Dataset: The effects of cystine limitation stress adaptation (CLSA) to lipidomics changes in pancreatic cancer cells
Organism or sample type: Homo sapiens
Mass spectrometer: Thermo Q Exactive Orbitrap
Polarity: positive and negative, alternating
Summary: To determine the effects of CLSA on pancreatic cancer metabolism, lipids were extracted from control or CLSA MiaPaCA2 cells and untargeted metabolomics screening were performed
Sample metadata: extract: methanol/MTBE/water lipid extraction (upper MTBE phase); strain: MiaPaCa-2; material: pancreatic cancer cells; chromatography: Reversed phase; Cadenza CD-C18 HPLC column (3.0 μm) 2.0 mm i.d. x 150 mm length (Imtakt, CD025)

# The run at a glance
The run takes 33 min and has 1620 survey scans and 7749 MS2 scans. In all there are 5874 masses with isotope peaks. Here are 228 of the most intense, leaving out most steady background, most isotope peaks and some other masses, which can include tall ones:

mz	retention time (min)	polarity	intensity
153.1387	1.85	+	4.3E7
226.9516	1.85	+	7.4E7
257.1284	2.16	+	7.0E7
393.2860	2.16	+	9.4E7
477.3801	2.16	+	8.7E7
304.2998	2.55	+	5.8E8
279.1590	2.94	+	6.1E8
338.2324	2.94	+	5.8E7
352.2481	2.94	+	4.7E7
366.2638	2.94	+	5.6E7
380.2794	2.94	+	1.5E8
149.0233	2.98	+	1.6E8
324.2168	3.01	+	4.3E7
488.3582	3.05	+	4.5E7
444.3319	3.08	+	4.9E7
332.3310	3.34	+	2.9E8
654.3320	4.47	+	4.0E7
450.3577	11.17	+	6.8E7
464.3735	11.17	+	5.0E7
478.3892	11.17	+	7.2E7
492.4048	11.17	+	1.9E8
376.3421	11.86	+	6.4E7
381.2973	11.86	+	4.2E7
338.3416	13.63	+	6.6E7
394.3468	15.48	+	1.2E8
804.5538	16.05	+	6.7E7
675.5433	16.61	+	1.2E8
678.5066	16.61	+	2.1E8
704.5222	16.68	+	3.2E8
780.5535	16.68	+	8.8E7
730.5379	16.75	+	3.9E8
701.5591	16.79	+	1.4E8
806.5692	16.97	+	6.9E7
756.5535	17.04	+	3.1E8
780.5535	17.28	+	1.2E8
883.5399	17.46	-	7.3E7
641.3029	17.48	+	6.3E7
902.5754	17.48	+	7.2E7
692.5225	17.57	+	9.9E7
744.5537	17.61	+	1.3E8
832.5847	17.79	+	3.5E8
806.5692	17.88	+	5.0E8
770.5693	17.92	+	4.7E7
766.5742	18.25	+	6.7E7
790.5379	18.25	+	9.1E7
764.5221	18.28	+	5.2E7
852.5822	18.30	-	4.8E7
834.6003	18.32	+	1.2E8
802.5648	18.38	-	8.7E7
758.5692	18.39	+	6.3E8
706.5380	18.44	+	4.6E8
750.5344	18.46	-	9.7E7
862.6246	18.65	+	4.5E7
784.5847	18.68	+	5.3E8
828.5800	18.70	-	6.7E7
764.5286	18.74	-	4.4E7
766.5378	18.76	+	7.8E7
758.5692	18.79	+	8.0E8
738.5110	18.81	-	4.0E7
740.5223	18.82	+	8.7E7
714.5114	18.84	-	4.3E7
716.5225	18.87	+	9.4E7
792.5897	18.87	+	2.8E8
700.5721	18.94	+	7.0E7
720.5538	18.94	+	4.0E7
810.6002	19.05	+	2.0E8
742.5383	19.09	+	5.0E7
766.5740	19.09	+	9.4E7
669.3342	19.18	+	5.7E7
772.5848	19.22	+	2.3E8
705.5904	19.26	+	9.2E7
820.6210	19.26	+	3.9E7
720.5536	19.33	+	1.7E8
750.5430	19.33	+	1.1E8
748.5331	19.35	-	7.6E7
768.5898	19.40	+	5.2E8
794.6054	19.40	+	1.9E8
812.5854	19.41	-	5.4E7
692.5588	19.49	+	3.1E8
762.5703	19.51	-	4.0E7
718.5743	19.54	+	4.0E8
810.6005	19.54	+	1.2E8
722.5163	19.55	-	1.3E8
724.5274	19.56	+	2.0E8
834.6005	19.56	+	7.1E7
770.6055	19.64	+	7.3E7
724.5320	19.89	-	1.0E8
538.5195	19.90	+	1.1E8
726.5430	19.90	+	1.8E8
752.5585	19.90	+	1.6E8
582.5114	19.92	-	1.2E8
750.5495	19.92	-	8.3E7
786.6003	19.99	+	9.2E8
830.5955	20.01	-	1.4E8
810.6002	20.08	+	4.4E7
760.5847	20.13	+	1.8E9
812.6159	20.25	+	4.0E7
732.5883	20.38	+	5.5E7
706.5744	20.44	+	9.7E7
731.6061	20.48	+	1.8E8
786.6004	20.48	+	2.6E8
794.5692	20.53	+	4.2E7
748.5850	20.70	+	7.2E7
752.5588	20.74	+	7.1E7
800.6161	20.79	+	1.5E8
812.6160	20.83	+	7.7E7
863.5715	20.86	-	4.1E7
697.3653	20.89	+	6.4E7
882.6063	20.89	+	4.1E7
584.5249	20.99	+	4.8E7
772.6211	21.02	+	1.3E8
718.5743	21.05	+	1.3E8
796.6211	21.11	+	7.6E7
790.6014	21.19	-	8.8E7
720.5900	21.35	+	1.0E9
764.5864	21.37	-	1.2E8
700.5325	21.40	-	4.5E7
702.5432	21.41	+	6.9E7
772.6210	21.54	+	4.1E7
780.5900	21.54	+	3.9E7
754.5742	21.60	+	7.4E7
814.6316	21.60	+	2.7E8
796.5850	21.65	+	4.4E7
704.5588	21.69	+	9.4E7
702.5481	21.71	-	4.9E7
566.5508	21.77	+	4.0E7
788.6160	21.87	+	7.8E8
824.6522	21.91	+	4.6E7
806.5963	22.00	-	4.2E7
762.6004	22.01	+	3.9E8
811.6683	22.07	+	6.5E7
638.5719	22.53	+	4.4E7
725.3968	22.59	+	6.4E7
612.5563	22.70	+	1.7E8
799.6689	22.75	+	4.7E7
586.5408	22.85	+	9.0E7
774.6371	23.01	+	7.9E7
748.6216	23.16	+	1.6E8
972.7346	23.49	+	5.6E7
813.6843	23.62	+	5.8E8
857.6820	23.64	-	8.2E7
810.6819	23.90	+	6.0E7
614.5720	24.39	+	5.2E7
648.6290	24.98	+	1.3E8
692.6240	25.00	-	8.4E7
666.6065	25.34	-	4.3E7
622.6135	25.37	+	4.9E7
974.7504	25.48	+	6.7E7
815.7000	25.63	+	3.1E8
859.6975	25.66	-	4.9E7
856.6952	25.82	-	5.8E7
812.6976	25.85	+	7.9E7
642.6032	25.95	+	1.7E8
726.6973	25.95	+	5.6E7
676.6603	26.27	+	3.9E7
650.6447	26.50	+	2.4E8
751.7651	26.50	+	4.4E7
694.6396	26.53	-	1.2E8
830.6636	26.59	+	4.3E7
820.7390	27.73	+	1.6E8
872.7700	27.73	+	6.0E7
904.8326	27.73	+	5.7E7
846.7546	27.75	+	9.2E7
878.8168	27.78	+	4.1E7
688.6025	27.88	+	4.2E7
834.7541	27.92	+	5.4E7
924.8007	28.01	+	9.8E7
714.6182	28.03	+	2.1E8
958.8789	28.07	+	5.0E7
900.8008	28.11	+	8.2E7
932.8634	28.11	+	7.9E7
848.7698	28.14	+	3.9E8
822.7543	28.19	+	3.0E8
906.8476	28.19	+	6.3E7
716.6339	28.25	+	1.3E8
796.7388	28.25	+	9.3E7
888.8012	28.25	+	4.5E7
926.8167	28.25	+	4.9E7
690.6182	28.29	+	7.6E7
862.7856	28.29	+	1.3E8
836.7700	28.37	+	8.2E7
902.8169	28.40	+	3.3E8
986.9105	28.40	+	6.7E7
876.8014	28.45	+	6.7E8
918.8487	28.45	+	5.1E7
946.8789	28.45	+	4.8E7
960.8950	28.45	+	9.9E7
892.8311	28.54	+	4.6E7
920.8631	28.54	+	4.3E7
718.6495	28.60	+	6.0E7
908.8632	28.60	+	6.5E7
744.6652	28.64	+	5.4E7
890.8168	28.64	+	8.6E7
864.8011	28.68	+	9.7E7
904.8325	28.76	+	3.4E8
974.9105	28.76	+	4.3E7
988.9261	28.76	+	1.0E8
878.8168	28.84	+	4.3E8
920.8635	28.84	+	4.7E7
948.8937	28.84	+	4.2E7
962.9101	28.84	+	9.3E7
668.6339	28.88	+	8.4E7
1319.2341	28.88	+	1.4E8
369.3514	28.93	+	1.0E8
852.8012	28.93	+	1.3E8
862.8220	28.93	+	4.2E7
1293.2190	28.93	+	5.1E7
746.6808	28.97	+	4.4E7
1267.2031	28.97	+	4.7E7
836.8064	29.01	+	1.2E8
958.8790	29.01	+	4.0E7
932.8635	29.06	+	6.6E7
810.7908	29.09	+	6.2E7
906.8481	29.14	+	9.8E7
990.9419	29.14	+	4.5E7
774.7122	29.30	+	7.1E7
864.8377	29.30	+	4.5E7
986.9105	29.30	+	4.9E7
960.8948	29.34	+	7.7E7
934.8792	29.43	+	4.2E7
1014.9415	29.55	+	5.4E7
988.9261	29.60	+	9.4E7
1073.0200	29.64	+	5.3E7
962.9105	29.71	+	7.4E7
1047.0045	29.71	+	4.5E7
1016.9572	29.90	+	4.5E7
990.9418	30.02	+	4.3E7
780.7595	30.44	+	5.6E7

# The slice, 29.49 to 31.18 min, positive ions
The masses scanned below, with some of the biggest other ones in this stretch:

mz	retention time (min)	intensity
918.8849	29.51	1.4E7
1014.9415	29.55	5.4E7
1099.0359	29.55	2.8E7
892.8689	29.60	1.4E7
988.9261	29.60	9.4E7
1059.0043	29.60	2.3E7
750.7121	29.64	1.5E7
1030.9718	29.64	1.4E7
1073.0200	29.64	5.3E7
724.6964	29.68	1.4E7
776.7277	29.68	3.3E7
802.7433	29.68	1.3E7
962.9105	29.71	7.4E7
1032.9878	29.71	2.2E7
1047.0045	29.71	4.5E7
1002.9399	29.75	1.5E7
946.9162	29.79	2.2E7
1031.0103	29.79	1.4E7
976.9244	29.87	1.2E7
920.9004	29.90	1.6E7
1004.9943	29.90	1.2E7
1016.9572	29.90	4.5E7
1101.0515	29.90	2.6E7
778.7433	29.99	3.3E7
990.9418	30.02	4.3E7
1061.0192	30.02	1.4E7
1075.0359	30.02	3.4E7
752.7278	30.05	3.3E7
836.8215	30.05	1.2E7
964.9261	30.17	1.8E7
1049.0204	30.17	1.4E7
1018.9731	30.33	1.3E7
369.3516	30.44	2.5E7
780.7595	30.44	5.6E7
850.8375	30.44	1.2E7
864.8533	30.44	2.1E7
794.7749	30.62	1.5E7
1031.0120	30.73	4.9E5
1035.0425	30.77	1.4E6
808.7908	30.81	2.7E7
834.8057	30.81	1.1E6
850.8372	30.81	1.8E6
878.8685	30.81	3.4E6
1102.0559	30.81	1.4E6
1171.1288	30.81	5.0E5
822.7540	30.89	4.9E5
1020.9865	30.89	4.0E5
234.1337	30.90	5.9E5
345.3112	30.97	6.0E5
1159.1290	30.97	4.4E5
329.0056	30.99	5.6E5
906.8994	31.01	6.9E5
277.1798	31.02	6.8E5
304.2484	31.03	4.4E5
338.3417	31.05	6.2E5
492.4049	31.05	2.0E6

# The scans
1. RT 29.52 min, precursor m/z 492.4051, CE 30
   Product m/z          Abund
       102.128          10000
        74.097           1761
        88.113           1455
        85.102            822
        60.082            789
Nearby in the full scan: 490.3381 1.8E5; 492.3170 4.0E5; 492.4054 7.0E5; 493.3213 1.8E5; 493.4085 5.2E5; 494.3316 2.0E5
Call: Small ions: 102.128 C6H16N+, 88.113 C5H14N+, 85.102 C6H13+, 74.097 C4H12N+.

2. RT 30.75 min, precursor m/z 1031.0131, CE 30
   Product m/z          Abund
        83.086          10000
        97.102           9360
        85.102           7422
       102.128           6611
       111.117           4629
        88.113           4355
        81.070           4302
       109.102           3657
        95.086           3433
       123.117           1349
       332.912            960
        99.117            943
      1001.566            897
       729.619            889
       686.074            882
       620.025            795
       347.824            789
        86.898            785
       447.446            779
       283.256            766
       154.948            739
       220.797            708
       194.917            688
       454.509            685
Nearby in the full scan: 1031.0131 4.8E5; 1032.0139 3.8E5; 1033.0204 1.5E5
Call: Ion formula C67H132NO5+; adduct and structure open.
Peak formulas, by exact mass:
- 81.070: C6H9+
- 83.086: C6H11+
- 85.102: C6H13+
- 95.086: C7H11+
- 97.102: C7H13+
- 99.117: C7H15+
- 109.102: C8H13+
- 111.117: C8H15+
- 123.117: C9H15+

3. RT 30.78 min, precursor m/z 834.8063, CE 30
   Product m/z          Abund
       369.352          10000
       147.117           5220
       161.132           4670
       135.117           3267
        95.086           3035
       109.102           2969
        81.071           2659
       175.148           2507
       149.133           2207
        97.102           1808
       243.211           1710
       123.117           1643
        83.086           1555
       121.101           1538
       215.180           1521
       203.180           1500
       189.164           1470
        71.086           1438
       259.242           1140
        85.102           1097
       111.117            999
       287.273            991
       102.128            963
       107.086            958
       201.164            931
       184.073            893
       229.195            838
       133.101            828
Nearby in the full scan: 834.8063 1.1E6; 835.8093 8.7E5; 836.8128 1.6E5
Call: Formula only (level 4): ion C57H104NO2+; adduct uncertain.
Peak formulas, by exact mass:
- 71.086: C5H11+
- 81.071: C6H9+
- 83.086: C6H11+
- 85.102: C6H13+
- 95.086: C7H11+
- 97.102: C7H13+
- 102.128: C6H16N+
- 107.086: C8H11+
- 109.102: C8H13+
- 111.117: C8H15+
- 121.101: C9H13+
- 123.117: C9H15+
- 133.101: C10H13+
- 135.117: C10H15+
- 147.117: C11H15+
- 149.133: C11H17+
- 161.132: C12H17+
- 175.148: C13H19+
- 189.164: C14H21+
- 201.164: C15H21+
- 203.180: C15H23+
- 215.180: C16H23+
- 229.195: C17H25+
- 243.211: C18H27+
- 259.242: C19H31+
- 287.273: C21H35+
- 369.352: C27H45+

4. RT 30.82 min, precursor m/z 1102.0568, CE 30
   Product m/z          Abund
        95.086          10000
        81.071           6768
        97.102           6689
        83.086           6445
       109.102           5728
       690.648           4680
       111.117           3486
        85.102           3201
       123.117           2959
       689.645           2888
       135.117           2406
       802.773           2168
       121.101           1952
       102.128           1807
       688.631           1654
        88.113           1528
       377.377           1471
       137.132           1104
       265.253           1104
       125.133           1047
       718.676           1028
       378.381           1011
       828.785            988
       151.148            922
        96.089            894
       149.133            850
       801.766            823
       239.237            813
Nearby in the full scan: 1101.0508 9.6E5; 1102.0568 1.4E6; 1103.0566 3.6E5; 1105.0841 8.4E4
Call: Ion formula probably C71H138NO6+.

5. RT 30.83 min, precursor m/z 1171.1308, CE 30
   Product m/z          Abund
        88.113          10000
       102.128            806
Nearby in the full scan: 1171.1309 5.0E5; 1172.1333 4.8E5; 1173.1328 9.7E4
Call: Small ions: 102.128 C6H16N+, 88.113 C5H14N+.

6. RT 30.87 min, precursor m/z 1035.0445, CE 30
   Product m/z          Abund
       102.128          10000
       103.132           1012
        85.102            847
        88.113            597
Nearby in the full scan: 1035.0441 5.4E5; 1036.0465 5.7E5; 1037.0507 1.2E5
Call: Small ions: 102.128 C6H16N+, 88.113 C5H14N+, 85.102 C6H13+.

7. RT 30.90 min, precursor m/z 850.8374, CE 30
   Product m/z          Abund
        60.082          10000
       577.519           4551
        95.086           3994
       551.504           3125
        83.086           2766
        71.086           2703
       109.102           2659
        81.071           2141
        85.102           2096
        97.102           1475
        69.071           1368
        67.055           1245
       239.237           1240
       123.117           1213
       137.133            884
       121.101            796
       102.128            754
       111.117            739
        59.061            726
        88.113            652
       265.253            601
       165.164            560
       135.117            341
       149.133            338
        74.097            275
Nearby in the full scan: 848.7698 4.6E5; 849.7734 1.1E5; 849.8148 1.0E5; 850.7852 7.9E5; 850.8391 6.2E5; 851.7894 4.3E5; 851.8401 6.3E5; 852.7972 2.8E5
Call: Small ions: 165.164 C12H21+, 137.133 C10H17+, 123.117 C9H15+, 121.101 C9H13+, 111.117 C8H15+, 109.102 C8H13+, 102.128 C6H16N+, 97.102 C7H13+, 95.086 C7H11+, 88.113 C5H14N+, 85.102 C6H13+, 83.086 C6H11+, 81.071 C6H9+, 71.086 C5H11+, 69.071 C5H9+, 67.055 C5H7+, 59.061 C2H7N2+. The spectrum may be mixed.

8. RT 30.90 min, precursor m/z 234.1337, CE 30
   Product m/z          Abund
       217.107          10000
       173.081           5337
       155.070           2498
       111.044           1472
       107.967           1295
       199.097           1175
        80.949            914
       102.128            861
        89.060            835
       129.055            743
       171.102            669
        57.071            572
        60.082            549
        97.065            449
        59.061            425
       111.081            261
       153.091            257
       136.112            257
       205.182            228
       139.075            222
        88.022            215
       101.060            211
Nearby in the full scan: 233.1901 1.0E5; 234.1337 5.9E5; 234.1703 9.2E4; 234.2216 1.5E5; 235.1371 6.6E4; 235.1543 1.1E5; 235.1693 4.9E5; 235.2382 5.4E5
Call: Ion formula C10H20NO5+; adduct and structure open.
Peak formulas, by exact mass:
- 57.071: C4H9+ loss of C6H11NO5
- 89.060: C4H9O2+ loss of C6H11NO3
- 97.065: C6H9O+ loss of C4H11NO4
- 111.044: C6H7O2+
- 129.055: C6H9O3+ loss of C4H11NO2
- 155.070: C8H11O3+
- 171.102: C9H15O3+ loss of CH5NO2
- 173.081: C8H13O4+ loss of C2H7NO
- 199.097: C10H15O4+ loss of H2O + NH3
- 217.107: C10H17O5+ loss of NH3

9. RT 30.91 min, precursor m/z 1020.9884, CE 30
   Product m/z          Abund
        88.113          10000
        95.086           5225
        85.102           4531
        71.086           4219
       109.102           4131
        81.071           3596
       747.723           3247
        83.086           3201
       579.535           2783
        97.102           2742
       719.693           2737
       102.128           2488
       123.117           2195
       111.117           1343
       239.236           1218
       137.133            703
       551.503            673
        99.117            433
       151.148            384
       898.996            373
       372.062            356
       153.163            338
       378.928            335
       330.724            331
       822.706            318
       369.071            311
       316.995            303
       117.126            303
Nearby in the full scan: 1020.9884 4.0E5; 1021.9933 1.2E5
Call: Ion formula C65H130NO6+; adduct and structure open.
Peak formulas, by exact mass:
- 71.086: C5H11+
- 81.071: C6H9+
- 83.086: C6H11+
- 85.102: C6H13+
- 95.086: C7H11+
- 97.102: C7H13+
- 99.117: C7H15+
- 109.102: C8H13+
- 111.117: C8H15+
- 123.117: C9H15+
- 137.133: C10H17+
- 239.236: C16H31O+
- 579.535: C37H71O4+
- 719.693: C47H91O4+
- 747.723: C49H95O4+

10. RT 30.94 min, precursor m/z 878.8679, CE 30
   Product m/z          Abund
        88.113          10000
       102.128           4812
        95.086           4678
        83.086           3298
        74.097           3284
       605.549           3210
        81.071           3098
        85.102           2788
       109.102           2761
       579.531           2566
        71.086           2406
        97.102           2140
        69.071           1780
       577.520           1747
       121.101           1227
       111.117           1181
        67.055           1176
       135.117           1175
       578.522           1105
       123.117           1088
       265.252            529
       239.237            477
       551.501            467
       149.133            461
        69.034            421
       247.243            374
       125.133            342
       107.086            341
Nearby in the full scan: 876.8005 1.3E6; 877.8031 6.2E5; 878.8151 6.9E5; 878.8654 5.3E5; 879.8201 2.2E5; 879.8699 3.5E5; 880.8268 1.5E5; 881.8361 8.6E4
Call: Small ions: 135.117 C10H15+, 123.117 C9H15+, 121.101 C9H13+, 111.117 C8H15+, 109.102 C8H13+, 102.128 C6H16N+, 97.102 C7H13+, 95.086 C7H11+, 88.113 C5H14N+, 85.102 C6H13+, 83.086 C6H11+, 81.071 C6H9+, 74.097 C4H12N+, 71.086 C5H11+, 69.071 C5H9+, 67.055 C5H7+. The spectrum may be mixed.

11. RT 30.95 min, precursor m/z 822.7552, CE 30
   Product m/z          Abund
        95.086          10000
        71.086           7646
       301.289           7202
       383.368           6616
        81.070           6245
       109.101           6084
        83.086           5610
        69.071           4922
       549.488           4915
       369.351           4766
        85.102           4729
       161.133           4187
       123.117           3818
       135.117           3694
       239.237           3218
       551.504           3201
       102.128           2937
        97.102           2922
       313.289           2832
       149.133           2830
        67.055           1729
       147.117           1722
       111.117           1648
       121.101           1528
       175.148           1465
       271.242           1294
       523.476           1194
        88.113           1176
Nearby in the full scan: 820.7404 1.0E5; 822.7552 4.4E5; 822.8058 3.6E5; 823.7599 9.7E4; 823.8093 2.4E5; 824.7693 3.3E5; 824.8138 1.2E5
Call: Ion formula probably C51H100NO6+.
Peak formulas, by exact mass:
- 67.055: C5H7+
- 69.071: C5H9+
- 71.086: C5H11+
- 81.070: C6H9+
- 83.086: C6H11+
- 85.102: C6H13+
- 95.086: C7H11+
- 97.102: C7H13+
- 109.101: C8H13+
- 111.117: C8H15+
- 121.101: C9H13+
- 123.117: C9H15+
- 135.117: C10H15+
- 147.117: C11H15+
- 149.133: C11H17+
- 161.133: C12H17+
- 175.148: C13H19+
- 239.237: C16H31O+
- 271.242: C20H31+
- 301.289: C22H37+
- 313.289: C23H37+
- 369.351: C27H45+
- 383.368: C28H47+
- 549.488: C35H65O4+
- 551.504: C35H67O4+

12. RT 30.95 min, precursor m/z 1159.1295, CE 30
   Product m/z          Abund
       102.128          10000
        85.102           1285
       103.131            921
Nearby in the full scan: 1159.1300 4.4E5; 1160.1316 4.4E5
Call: Small ions: 102.128 C6H16N+, 85.102 C6H13+.

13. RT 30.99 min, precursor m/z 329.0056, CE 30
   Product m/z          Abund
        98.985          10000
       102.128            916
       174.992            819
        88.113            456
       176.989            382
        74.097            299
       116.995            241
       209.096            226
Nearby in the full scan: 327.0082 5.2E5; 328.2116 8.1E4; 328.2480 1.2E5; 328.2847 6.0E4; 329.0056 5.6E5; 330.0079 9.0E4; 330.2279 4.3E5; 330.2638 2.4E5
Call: Ion formula probably C9H19Cl3O4P+. The selected precursor is its M+2 isotope peak.

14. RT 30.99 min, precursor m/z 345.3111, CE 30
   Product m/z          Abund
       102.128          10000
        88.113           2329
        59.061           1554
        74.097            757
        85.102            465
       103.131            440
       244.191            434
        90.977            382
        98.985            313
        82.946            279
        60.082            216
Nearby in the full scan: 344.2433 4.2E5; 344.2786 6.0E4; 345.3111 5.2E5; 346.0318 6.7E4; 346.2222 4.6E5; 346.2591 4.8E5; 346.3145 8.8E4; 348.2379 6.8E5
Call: Candidate ion formulas, none certain: C19H41N2O3+, score 0.82. Under C19H41N2O3+: assigned ions: 244.191 C13H26NO3+, 102.128 C6H16N+, 88.113 C5H14N+, 85.102 C6H13+, 74.097 C4H12N+, 59.061 C2H7N2+.

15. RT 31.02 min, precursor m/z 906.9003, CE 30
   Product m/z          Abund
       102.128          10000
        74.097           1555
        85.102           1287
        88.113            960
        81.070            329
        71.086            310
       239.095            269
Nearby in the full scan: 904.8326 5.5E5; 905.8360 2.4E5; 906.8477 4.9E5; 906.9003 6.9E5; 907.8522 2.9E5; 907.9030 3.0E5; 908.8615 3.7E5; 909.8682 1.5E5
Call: Small ions: 102.128 C6H16N+, 88.113 C5H14N+, 85.102 C6H13+, 74.097 C4H12N+.

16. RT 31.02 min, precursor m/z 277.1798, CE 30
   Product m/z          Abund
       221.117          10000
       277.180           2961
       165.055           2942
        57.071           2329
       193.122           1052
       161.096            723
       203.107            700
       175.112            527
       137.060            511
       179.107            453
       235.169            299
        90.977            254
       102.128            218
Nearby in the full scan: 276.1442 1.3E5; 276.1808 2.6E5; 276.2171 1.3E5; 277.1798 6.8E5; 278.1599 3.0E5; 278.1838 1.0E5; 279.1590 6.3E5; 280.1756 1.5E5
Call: Ion formula C17H25O3+; adduct and structure open.
Peak formulas, by exact mass:
- 57.071: C4H9+
- 137.060: C8H9O2+ loss of C9H16O
- 161.096: C11H13O+ loss of C6H12O2
- 165.055: C9H9O3+ loss of C8H16
- 175.112: C12H15O+ loss of C5H10O2
- 179.107: C11H15O2+ loss of C6H10O
- 193.122: C12H17O2+ loss of C5H8O
- 203.107: C13H15O2+ loss of C4H10O
- 221.117: C13H17O3+ loss of C4H8
- 277.180: precursor

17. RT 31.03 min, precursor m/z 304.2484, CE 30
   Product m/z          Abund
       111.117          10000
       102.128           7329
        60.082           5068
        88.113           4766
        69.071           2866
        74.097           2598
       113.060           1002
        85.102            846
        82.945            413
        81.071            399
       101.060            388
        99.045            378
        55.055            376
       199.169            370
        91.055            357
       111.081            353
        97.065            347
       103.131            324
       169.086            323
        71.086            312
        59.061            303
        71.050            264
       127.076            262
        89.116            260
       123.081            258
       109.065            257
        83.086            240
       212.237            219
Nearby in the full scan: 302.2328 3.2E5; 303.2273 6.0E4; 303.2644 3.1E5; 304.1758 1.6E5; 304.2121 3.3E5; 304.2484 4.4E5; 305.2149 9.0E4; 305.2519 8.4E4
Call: Ion formula C16H34NO4+; adduct and structure open.
Peak formulas, by exact mass:
- 69.071: C5H9+
- 85.102: C6H13+
- 111.117: C8H15+ loss of C8H19NO4
- 113.060: C6H9O2+

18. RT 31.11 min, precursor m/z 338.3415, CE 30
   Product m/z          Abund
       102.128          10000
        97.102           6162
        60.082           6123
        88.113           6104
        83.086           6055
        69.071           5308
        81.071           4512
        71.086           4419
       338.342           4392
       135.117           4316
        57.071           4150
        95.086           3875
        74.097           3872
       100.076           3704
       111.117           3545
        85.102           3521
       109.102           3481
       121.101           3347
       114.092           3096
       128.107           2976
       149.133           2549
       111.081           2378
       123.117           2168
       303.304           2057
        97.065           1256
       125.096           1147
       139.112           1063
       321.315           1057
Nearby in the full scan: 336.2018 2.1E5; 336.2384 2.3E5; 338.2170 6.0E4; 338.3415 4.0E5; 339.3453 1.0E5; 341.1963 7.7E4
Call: Ion formula C22H44NO+; adduct and structure open. This scan alone may not settle the call.
Peak formulas, by exact mass:
- 57.071: C4H9+
- 69.071: C5H9+
- 71.086: C5H11+
- 81.071: C6H9+
- 83.086: C6H11+
- 85.102: C6H13+
- 95.086: C7H11+
- 97.065: C6H9O+
- 97.102: C7H13+
- 109.102: C8H13+
- 111.081: C7H11O+
- 111.117: C8H15+
- 121.101: C9H13+
- 123.117: C9H15+
- 125.096: C8H13O+
- 135.117: C10H15+
- 139.112: C9H15O+ loss of C13H29N
- 149.133: C11H17+
- 303.304: C22H39+ loss of H2O + NH3
- 321.315: C22H41O+ loss of NH3
- 338.342: precursor

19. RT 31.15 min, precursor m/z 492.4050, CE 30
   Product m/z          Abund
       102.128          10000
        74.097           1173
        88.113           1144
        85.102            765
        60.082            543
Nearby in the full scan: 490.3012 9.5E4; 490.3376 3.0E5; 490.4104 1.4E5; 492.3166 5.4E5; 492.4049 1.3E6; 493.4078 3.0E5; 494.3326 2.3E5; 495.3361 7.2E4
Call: Ion formula probably C30H54NO4+.
Peak formulas, by exact mass:
- 85.102: C6H13+

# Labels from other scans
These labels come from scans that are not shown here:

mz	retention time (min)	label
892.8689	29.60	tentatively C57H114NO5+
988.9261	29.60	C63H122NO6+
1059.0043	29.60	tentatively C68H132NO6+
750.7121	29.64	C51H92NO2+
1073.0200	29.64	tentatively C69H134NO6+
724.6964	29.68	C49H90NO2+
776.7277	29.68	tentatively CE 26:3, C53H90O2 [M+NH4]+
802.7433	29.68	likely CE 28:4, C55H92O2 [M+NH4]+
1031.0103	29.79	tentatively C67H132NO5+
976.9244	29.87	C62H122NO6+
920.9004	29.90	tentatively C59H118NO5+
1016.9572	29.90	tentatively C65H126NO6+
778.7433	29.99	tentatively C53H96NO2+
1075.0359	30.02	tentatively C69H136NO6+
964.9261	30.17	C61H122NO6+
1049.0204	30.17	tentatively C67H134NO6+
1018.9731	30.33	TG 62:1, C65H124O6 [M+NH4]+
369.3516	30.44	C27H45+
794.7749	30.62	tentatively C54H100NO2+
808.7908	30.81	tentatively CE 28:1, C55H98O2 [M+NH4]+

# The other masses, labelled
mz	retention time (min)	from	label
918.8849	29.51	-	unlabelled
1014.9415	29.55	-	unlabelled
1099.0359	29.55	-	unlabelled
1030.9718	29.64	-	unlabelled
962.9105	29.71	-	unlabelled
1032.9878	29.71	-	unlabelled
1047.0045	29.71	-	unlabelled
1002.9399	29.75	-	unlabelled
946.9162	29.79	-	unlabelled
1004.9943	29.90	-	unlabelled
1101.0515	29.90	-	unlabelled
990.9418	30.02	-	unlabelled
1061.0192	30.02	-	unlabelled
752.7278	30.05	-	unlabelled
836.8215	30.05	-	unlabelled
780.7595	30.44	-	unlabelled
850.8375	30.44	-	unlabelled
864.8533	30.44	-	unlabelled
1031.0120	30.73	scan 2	C67H132NO5+
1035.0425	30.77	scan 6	unlabelled
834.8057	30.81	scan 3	C57H104NO2+
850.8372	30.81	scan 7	unlabelled
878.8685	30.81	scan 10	unlabelled
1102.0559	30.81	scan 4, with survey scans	probably an isotope peak of 1101.0509
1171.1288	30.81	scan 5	unlabelled
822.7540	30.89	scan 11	tentatively C51H100NO6+
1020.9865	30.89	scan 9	C65H130NO6+
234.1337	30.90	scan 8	C10H20NO5+
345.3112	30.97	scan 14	unlabelled
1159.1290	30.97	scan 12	unlabelled
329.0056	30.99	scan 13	perhaps an isotope peak of C9H19Cl3O4P+
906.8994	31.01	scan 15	unlabelled
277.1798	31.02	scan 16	C17H25O3+
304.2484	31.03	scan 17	C16H34NO4+
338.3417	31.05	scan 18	probably C22H44NO+
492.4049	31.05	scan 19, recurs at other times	tentatively C30H54NO4+ (perhaps background, or a peak's tail)